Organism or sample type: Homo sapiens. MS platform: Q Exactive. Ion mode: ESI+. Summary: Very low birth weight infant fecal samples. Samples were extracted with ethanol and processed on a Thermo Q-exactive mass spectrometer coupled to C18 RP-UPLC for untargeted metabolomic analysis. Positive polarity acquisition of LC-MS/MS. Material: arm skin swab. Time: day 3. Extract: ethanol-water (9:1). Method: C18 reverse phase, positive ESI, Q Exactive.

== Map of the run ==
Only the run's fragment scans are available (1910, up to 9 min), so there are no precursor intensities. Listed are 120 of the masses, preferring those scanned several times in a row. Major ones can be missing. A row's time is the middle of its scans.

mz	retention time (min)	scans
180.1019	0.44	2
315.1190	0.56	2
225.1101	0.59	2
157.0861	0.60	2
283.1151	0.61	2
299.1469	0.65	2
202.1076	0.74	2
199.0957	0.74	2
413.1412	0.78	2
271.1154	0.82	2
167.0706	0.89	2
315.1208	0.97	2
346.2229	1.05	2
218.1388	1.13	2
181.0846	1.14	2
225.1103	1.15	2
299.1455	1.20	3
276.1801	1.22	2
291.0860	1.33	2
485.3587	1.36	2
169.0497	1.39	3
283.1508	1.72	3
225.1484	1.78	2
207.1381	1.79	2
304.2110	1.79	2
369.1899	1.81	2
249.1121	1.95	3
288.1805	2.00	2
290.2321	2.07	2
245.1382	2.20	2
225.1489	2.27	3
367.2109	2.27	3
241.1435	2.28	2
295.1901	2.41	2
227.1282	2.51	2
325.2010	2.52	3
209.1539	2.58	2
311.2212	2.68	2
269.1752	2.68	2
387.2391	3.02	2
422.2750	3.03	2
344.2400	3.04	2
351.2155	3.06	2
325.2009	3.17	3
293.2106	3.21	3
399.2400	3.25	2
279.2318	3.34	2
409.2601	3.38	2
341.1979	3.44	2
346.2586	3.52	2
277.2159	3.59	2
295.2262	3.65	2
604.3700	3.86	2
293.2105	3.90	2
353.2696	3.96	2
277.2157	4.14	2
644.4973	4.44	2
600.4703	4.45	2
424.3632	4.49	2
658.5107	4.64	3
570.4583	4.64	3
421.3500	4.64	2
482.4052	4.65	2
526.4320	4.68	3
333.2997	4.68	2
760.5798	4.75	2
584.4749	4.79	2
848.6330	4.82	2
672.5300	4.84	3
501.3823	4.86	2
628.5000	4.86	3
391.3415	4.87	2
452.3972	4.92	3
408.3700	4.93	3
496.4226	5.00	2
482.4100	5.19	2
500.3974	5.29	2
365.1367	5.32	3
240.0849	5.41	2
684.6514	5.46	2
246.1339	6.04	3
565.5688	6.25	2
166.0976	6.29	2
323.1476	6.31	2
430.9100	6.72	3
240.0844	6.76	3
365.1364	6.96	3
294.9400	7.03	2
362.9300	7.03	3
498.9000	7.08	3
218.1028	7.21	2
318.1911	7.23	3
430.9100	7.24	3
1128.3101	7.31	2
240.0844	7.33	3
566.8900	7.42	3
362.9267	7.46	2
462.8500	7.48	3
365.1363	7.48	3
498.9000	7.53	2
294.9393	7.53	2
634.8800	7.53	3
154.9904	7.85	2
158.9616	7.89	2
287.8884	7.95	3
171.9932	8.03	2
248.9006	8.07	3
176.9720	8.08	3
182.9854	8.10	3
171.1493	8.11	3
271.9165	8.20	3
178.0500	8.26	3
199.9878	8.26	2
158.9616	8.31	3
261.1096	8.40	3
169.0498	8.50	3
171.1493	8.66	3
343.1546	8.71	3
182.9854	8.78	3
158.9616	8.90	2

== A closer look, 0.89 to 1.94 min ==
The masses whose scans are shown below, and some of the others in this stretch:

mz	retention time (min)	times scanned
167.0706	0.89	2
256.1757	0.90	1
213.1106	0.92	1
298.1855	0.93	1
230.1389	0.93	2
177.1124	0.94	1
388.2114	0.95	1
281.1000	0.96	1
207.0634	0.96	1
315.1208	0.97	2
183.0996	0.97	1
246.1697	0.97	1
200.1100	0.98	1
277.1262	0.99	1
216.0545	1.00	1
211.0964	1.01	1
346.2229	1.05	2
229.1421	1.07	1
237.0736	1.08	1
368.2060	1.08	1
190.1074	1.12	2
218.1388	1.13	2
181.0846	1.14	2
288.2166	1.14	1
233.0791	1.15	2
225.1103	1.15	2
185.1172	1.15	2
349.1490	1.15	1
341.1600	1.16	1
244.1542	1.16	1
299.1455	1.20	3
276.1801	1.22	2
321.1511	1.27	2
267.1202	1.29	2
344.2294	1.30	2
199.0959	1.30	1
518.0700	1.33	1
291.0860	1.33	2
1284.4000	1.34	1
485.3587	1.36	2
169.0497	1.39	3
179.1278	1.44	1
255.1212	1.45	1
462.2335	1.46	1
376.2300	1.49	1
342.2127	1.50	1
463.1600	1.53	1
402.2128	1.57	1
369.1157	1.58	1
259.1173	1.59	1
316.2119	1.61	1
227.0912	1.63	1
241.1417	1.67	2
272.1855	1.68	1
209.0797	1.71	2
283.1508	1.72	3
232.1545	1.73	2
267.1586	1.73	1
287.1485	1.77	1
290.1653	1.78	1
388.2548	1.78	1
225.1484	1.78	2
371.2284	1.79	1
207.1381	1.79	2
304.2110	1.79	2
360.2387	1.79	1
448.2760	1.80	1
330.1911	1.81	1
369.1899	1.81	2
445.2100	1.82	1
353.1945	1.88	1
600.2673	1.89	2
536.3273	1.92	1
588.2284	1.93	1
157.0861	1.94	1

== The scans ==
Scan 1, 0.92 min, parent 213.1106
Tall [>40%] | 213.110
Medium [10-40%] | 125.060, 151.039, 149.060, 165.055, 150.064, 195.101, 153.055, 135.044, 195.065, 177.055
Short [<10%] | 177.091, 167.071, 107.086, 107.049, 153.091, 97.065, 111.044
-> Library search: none. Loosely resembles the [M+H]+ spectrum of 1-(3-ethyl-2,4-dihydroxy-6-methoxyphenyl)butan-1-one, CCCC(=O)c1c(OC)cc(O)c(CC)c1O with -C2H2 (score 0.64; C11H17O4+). Formula: undetermined. Mass differences fit H2O to 195.101. Small ions: 107.086 C8H11+.

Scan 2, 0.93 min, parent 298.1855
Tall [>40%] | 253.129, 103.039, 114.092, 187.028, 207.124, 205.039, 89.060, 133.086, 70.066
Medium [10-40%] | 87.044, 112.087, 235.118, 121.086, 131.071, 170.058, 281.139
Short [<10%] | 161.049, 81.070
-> Best ion formula, uncertain: C12H28NO7+. Confidence 0.81.
Peaks: 81.070 C6H9+ | 87.044 C4H7O2+ | 89.060 C4H9O2+ | 103.039 C4H7O3+ | 121.086 C5H13O3+ | 131.071 C6H11O3+ | 133.086 C6H13O3+ | 207.124 C9H19O5+ (loss of C3H9NO2) | 235.118 C10H19O6+ | 253.129 C10H21O7+ (loss of C2H7N)

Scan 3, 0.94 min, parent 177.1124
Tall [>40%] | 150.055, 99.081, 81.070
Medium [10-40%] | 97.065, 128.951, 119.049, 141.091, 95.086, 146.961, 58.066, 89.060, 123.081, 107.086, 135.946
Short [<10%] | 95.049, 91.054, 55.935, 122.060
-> C8H17O4+; most likely C8H16O4 as [M+H]+. No structure assigned. Confidence 0.98.
Peaks: 81.070 C6H9+ | 89.060 C4H9O2+ (loss of C4H8O2) | 91.054 C7H7+ | 95.049 C6H7O+ | 95.086 C7H11+ | 97.065 C6H9O+ | 99.081 C6H11O+ (loss of C2H6O3) | 123.081 C8H11O+ (loss of 3 H2O) | 141.091 C8H13O2+ (loss of 2 H2O)

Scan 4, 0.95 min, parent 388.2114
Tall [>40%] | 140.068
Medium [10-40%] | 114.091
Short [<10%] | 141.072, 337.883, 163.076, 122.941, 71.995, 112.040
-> Best ion formula, uncertain: C22H30NO5+. A better scan would help confirm this. Some main peaks are unassigned, so the spectrum may be mixed.

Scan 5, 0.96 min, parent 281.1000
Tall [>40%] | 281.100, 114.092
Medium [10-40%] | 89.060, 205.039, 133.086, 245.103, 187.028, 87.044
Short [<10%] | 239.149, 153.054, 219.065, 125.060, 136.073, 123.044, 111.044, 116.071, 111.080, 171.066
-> Best ion formula, uncertain: C12H18NaO6+. A better scan would help confirm this.

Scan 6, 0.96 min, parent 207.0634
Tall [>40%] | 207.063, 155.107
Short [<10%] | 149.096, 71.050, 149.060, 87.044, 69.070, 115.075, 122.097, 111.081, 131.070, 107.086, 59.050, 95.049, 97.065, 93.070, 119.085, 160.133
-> Best ion formula, uncertain: C9H12NaO4+.

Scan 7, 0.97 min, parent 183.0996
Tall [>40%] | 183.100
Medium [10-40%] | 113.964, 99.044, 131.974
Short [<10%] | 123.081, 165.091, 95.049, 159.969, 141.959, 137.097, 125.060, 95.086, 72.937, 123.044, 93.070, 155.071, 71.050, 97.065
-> Best ion formula, uncertain: C6H11N6O+. A better scan would help confirm this.

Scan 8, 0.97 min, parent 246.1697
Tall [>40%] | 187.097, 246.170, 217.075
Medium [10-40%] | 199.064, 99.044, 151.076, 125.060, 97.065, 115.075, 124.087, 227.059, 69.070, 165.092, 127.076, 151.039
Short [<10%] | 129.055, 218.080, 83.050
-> C12H24NO4+; most likely C12H24NO4 as [M]+. No structure assigned. Confidence 0.77.
Peaks: 69.070 C5H9+ | 83.050 C5H7O+ | 97.065 C6H9O+ | 99.044 C5H7O2+ | 115.075 C6H11O2+ | 125.060 C7H9O2+ | 127.076 C7H11O2+ | 129.055 C6H9O3+ | 151.076 C9H11O2+ | 165.092 C10H13O2+ | 187.097 C9H15O4+ (loss of C3H9N) | 246.170 C12H24NO4+ (precursor)
Chance of each structure for C12H24NO4 [M]+: 2-(6-carboxyhexanoyloxy)ethyl-trimethylazanium, C[N+](C)(C)CCOC(=O)CCCCCC(=O)O (in silico): 12% | none of these: 88%

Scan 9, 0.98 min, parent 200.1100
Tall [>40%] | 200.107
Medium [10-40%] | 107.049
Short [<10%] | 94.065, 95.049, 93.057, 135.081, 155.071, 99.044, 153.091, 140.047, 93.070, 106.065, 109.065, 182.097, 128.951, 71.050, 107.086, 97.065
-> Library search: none. Formula candidates: C10H18NOS+ 0.44. Small ions: 107.086 C8H11+, 94.065 C6H8N+, 93.070 C7H9+.

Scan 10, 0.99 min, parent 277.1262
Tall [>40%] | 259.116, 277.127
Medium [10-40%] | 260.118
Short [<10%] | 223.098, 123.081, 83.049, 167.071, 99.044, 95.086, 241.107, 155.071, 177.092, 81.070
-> C10H22NaO7+; most likely C10H22O7 as [M+Na]+. No structure assigned. A better scan would help confirm this. Confidence 0.80.
Peaks: 259.116 C10H20NaO6+ (loss of H2O) | 277.127 C10H22NaO7+ (precursor)

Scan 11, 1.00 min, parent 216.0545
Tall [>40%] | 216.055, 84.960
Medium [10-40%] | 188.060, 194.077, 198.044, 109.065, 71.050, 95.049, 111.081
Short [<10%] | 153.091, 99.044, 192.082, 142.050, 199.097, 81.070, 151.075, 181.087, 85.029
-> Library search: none. Formula: undetermined. Mass differences fit H2O to 198.044, CO to 188.060. Small ions: 85.029 C4H5O2+, 81.070 C6H9+.

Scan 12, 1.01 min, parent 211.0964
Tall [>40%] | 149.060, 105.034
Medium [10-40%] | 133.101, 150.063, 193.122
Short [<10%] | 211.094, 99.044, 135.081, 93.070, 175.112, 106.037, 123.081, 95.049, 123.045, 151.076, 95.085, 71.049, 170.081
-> [M+H]+ of C11H14O4; a weak lead is 2-(2-Hydroxyethoxy)ethyl benzoate, O=C(OCCOCCO)c1ccccc1 or something close to it. Confidence 0.52. Likely class: Benzene and substituted derivatives.
Peaks: 93.070 C7H9+ | 99.044 C5H7O2+ | 105.034 C7H5O+ | 123.081 C8H11O+ (loss of C3H4O3) | 133.101 C10H13+ (loss of CH2O4) | 135.081 C9H11O+ (loss of C2H4O3) | 149.060 C9H9O2+ (loss of C2H6O2) | 211.094 C11H15O4+ (precursor)
Chance of each structure for C11H14O4 [M+H]+: 2-(2-Hydroxyethoxy)ethyl benzoate, O=C(OCCOCCO)c1ccccc1: 42% | none of these: 58%

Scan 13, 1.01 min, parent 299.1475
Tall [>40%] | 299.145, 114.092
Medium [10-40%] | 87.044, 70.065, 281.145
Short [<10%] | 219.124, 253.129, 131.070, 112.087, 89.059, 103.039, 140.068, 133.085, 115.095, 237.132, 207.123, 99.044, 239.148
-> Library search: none. Formula: undetermined. Small ions: 112.087 C5H10N3+, 103.039 C4H7O3+, 89.059 C4H9O2+, 87.044 C4H7O2+, 70.065 C4H8N+.

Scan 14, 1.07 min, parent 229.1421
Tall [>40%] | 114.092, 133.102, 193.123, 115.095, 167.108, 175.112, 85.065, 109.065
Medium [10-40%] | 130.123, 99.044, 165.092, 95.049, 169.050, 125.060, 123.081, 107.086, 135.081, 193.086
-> C12H21O4+; most likely C12H20O4 as [M+H]+. No structure assigned. Confidence 0.94.
Peaks: 85.065 C5H9O+ | 95.049 C6H7O+ | 99.044 C5H7O2+ | 107.086 C8H11+ | 109.065 C7H9O+ | 123.081 C8H11O+ | 125.060 C7H9O2+ | 133.102 C10H13+ | 135.081 C9H11O+ | 165.092 C10H13O2+ | 167.108 C10H15O2+ (loss of C2H6O2) | 175.112 C12H15O+ (loss of 3 H2O) | 193.123 C12H17O2+ (loss of 2 H2O)

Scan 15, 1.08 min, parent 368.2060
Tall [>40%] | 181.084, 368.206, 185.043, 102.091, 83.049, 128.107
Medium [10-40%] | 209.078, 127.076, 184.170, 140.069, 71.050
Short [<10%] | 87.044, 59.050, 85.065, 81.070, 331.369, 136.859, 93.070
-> C17H31NNaO6+; most likely C17H31NO6 as [M+Na]+. No structure assigned. Another ion of the same compound would help confirm this. Confidence 0.79.
Peaks: 59.050 C3H7O+ | 71.050 C4H7O+ | 81.070 C6H9+ | 83.049 C5H7O+ | 85.065 C5H9O+ | 87.044 C4H7O2+ | 93.070 C7H9+ | 102.091 C5H12NO+ | 127.076 C7H11O2+ | 128.107 C7H14NO+ | 140.069 C5H11NNaO2+ | 181.084 C8H14NaO3+ | 184.170 C11H22NO+ | 185.043 C6H10NaO5+ | 209.078 C9H14NaO4+ | 368.206 C17H31NNaO6+ (precursor)

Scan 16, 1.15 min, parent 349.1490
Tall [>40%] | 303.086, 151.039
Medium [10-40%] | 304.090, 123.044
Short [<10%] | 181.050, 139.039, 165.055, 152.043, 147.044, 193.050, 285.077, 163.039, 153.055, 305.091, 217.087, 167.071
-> Best ion formula, uncertain: C18H22NO6+. The selected precursor is its M+1 isotope peak. Confidence 0.77.

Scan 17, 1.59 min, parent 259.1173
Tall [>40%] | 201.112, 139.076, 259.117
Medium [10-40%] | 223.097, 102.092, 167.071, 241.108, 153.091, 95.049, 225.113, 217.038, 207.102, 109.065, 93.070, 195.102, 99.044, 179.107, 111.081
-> Best ion formula, uncertain: C12H19O6+. Confidence 0.77.
Peaks: 93.070 C7H9+ | 95.049 C6H7O+ | 99.044 C5H7O2+ | 109.065 C7H9O+ | 111.081 C7H11O+ | 139.076 C8H11O2+ | 153.091 C9H13O2+ | 167.071 C9H11O3+ (loss of C3H8O3) | 179.107 C11H15O2+ (loss of CH4O4) | 195.102 C11H15O3+ (loss of CH2O2 + H2O) | 201.112 C10H17O4+ (loss of C2H2O2) | 223.097 C12H15O4+ (loss of 2 H2O) | 241.108 C12H17O5+ (loss of H2O) | 259.117 C12H19O6+ (precursor)

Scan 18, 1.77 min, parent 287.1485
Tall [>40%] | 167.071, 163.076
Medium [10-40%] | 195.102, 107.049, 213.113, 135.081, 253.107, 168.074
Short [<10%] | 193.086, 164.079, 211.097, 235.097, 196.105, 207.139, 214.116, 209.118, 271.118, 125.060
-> C14H23O6+; most likely C14H22O6 as [M+H]+. No structure assigned. Confidence 0.86.
Peaks: 107.049 C7H7O+ | 135.081 C9H11O+ | 167.071 C9H11O3+ | 193.086 C11H13O3+ | 195.102 C11H15O3+ (loss of C3H8O3) | 207.139 C13H19O2+ (loss of CH4O4) | 209.118 C12H17O3+ (loss of C2H6O3) | 211.097 C11H15O4+ (loss of C3H8O2) | 213.113 C11H17O4+ (loss of C3H6O2) | 235.097 C13H15O4+ | 253.107 C13H17O5+
Chance of each structure for C14H22O6 [M+H]+: COc1cc(CCCO)cc(OC)c1OC(CO)CO: 14% | none of these: 86%

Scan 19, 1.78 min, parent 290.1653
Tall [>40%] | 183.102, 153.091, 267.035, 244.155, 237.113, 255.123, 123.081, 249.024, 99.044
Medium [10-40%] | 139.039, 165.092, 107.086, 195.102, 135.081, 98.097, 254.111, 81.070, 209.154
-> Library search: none. Formula: undetermined. Small ions: 107.086 C8H11+, 98.097 C6H12N+, 81.070 C6H9+.

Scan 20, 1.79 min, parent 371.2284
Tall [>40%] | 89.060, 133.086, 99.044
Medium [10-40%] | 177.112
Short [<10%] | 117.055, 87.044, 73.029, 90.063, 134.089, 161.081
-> [M+H]+ of C16H34O9, probably Octaethylene glycol, OCCOCCOCCOCCOCCOCCOCCOCCO. Confidence 0.75.
Peaks: 73.029 C3H5O2+ | 87.044 C4H7O2+ | 89.060 C4H9O2+ from *CCOCCO | 99.044 C5H7O2+ | 117.055 C5H9O3+ | 133.086 C6H13O3+ from *CCOCCOCCO | 177.112 C8H17O4+ from *CCOCCOCCOCCO
Chance of each structure for C16H34O9 [M+H]+: Octaethylene glycol, OCCOCCOCCOCCOCCOCCOCCOCCO: 75% | none of these: 25%

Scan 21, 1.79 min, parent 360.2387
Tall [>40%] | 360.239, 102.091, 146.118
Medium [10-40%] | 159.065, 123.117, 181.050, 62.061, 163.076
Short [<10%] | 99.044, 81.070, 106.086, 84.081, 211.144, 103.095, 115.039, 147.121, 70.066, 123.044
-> C18H34NO6+; most likely C18H33NO6 as [M+H]+. No structure assigned. A better scan would help confirm this. Confidence 0.91.
Peaks: 62.061 C2H8NO+ | 70.066 C4H8N+ | 81.070 C6H9+ | 84.081 C5H10N+ | 99.044 C5H7O2+ | 102.091 C5H12NO+ | 106.086 C4H12NO2+ | 115.039 C5H7O3+ | 123.044 C7H7O2+ | 123.117 C9H15+ | 146.118 C7H16NO2+ | 159.065 C7H11O4+ | 163.076 C10H11O2+ | 181.050 C9H9O4+ | 360.239 C18H34NO6+ (precursor)

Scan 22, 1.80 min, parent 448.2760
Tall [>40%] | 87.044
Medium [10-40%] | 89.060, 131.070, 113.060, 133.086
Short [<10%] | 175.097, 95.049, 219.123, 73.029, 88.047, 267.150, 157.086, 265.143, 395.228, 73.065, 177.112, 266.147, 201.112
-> Best ion formula, uncertain: C18H42NO11+. Confidence 0.66.
Peaks: 73.029 C3H5O2+ | 87.044 C4H7O2+ | 89.060 C4H9O2+ | 95.049 C6H7O+ | 113.060 C6H9O2+ | 131.070 C6H11O3+ | 133.086 C6H13O3+ | 175.097 C8H15O4+ | 219.123 C10H19O5+

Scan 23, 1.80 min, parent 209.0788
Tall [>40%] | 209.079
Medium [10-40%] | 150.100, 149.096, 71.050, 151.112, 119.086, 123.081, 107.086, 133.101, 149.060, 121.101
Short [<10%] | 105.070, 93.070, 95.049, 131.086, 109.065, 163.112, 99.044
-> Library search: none. Formula: undetermined. Small ions: 107.086 C8H11+, 93.070 C7H9+.

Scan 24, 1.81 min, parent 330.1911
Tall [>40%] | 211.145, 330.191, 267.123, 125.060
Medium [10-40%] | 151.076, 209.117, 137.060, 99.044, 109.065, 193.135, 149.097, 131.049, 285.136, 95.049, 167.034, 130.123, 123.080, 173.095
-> Ion formula C16H28NO6+; adduct and structure open. Confidence 1.00.
Peaks: 95.049 C6H7O+ | 99.044 C5H7O2+ | 109.065 C7H9O+ | 123.080 C8H11O+ | 125.060 C7H9O2+ | 131.049 C9H7O+ | 137.060 C8H9O2+ | 149.097 C10H13O+ | 151.076 C9H11O2+ | 167.034 C8H7O4+ | 173.095 C12H13O+ | 209.117 C12H17O3+ | 267.123 C14H19O5+ | 330.191 C16H28NO6+ (precursor)

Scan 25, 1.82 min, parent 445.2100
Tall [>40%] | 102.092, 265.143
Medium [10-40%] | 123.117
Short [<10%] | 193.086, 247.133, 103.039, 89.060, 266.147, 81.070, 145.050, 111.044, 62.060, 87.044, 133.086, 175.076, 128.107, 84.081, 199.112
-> Ion formula C21H33O10+; adduct and structure open. Some main peaks are unassigned, so the spectrum may be mixed.

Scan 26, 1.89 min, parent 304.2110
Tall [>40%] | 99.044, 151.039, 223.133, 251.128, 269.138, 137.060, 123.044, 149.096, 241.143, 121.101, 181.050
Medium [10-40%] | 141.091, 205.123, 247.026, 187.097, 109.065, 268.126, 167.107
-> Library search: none. Formula: undetermined. Small ions: 121.101 C9H13+.

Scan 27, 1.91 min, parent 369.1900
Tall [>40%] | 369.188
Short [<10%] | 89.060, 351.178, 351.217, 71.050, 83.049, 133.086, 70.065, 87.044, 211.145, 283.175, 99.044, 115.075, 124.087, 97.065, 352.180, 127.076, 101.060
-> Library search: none. Formula: undetermined. Mass differences fit H2O to 351.178. Small ions: 89.060 C4H9O2+, 87.044 C4H7O2+, 70.065 C4H8N+.

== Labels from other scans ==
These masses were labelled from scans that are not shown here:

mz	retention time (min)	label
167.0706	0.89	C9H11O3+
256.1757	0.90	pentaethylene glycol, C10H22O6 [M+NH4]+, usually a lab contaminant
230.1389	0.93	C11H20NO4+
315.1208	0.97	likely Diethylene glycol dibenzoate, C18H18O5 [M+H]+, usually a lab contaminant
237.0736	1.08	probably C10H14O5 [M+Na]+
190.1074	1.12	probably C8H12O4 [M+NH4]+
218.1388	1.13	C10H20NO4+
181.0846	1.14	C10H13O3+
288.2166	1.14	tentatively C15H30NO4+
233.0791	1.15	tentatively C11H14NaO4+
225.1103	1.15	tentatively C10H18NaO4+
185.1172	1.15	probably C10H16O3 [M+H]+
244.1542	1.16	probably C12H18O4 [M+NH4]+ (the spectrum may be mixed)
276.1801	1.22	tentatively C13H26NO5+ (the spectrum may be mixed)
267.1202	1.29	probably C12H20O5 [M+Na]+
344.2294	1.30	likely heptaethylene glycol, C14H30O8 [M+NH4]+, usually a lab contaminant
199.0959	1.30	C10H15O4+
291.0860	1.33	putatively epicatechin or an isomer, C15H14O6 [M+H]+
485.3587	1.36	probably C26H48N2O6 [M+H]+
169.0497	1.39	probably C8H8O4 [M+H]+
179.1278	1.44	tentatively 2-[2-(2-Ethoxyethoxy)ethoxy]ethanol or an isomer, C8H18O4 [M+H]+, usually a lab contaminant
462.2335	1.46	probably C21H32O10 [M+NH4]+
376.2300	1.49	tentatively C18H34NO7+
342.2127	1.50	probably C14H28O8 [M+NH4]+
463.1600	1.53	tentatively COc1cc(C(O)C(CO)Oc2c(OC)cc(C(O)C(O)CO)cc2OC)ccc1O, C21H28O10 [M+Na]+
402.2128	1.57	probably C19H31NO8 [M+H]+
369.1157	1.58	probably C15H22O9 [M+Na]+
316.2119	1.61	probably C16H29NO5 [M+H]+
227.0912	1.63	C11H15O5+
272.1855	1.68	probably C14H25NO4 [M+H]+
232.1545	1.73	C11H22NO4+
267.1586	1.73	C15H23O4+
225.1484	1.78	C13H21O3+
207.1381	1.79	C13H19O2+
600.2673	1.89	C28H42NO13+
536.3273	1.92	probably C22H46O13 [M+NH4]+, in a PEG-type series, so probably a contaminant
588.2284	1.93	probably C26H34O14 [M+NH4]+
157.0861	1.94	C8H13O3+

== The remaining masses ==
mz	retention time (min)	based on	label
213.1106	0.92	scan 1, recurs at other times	unassigned (perhaps background, or a peak's tail)
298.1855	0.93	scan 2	tentatively C12H28NO7+
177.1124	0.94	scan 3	probably C8H16O4 [M+H]+
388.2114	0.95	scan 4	tentatively C22H30NO5+ (the spectrum may be mixed)
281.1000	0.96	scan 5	tentatively C12H18NaO6+
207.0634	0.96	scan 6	tentatively C9H12NaO4+
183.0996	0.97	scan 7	tentatively C6H11N6O+
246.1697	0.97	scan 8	probably C12H24NO4 [M]+
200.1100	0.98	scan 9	unassigned
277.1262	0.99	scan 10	probably C10H22O7 [M+Na]+
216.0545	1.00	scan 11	unassigned
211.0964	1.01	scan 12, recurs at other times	tentatively 2-(2-Hydroxyethoxy)ethyl benzoate or an isomer, C11H14O4 [M+H]+, usually a lab contaminant (perhaps background, or a peak's tail)
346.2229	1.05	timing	probably [M+H]+ of the molecule that gives 368.2060 (C17H31NO6)
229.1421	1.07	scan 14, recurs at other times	probably C12H20O4 [M+H]+ (perhaps background, or a peak's tail)
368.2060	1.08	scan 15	probably C17H31NO6 [M+Na]+
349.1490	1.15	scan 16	perhaps an isotope peak of C18H22NO6+
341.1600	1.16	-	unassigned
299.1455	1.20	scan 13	unassigned
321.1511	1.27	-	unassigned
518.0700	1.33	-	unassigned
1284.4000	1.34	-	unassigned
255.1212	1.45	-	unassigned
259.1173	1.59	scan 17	tentatively C12H19O6+
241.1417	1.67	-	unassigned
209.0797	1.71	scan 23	unassigned
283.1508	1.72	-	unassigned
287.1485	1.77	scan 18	probably C14H22O6 [M+H]+
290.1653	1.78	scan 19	unassigned
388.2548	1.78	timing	probably [M+NH4]+ of the molecule that gives 371.2284 (likely Octaethylene glycol), usually a lab contaminant
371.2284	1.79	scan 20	likely Octaethylene glycol, C16H34O9 [M+H]+, usually a lab contaminant
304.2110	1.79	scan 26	unassigned
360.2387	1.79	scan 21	probably C18H33NO6 [M+H]+
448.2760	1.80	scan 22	tentatively C18H42NO11+, in a PEG-type series, so probably a contaminant
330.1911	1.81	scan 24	C16H28NO6+
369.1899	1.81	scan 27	unassigned
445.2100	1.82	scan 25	probably C21H33O10+ (the spectrum may be mixed)
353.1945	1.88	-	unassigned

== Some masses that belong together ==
- At 1.08 min, 2 masses probably come from one molecule, C17H31NO6: 368.2060 [M+Na]+ and 346.2229 [M+H]+.
- At 1.79 min, 2 masses probably come from one molecule, likely Octaethylene glycol (C16H34O9), usually a lab contaminant: 371.2284 [M+H]+ and 388.2548 [M+NH4]+.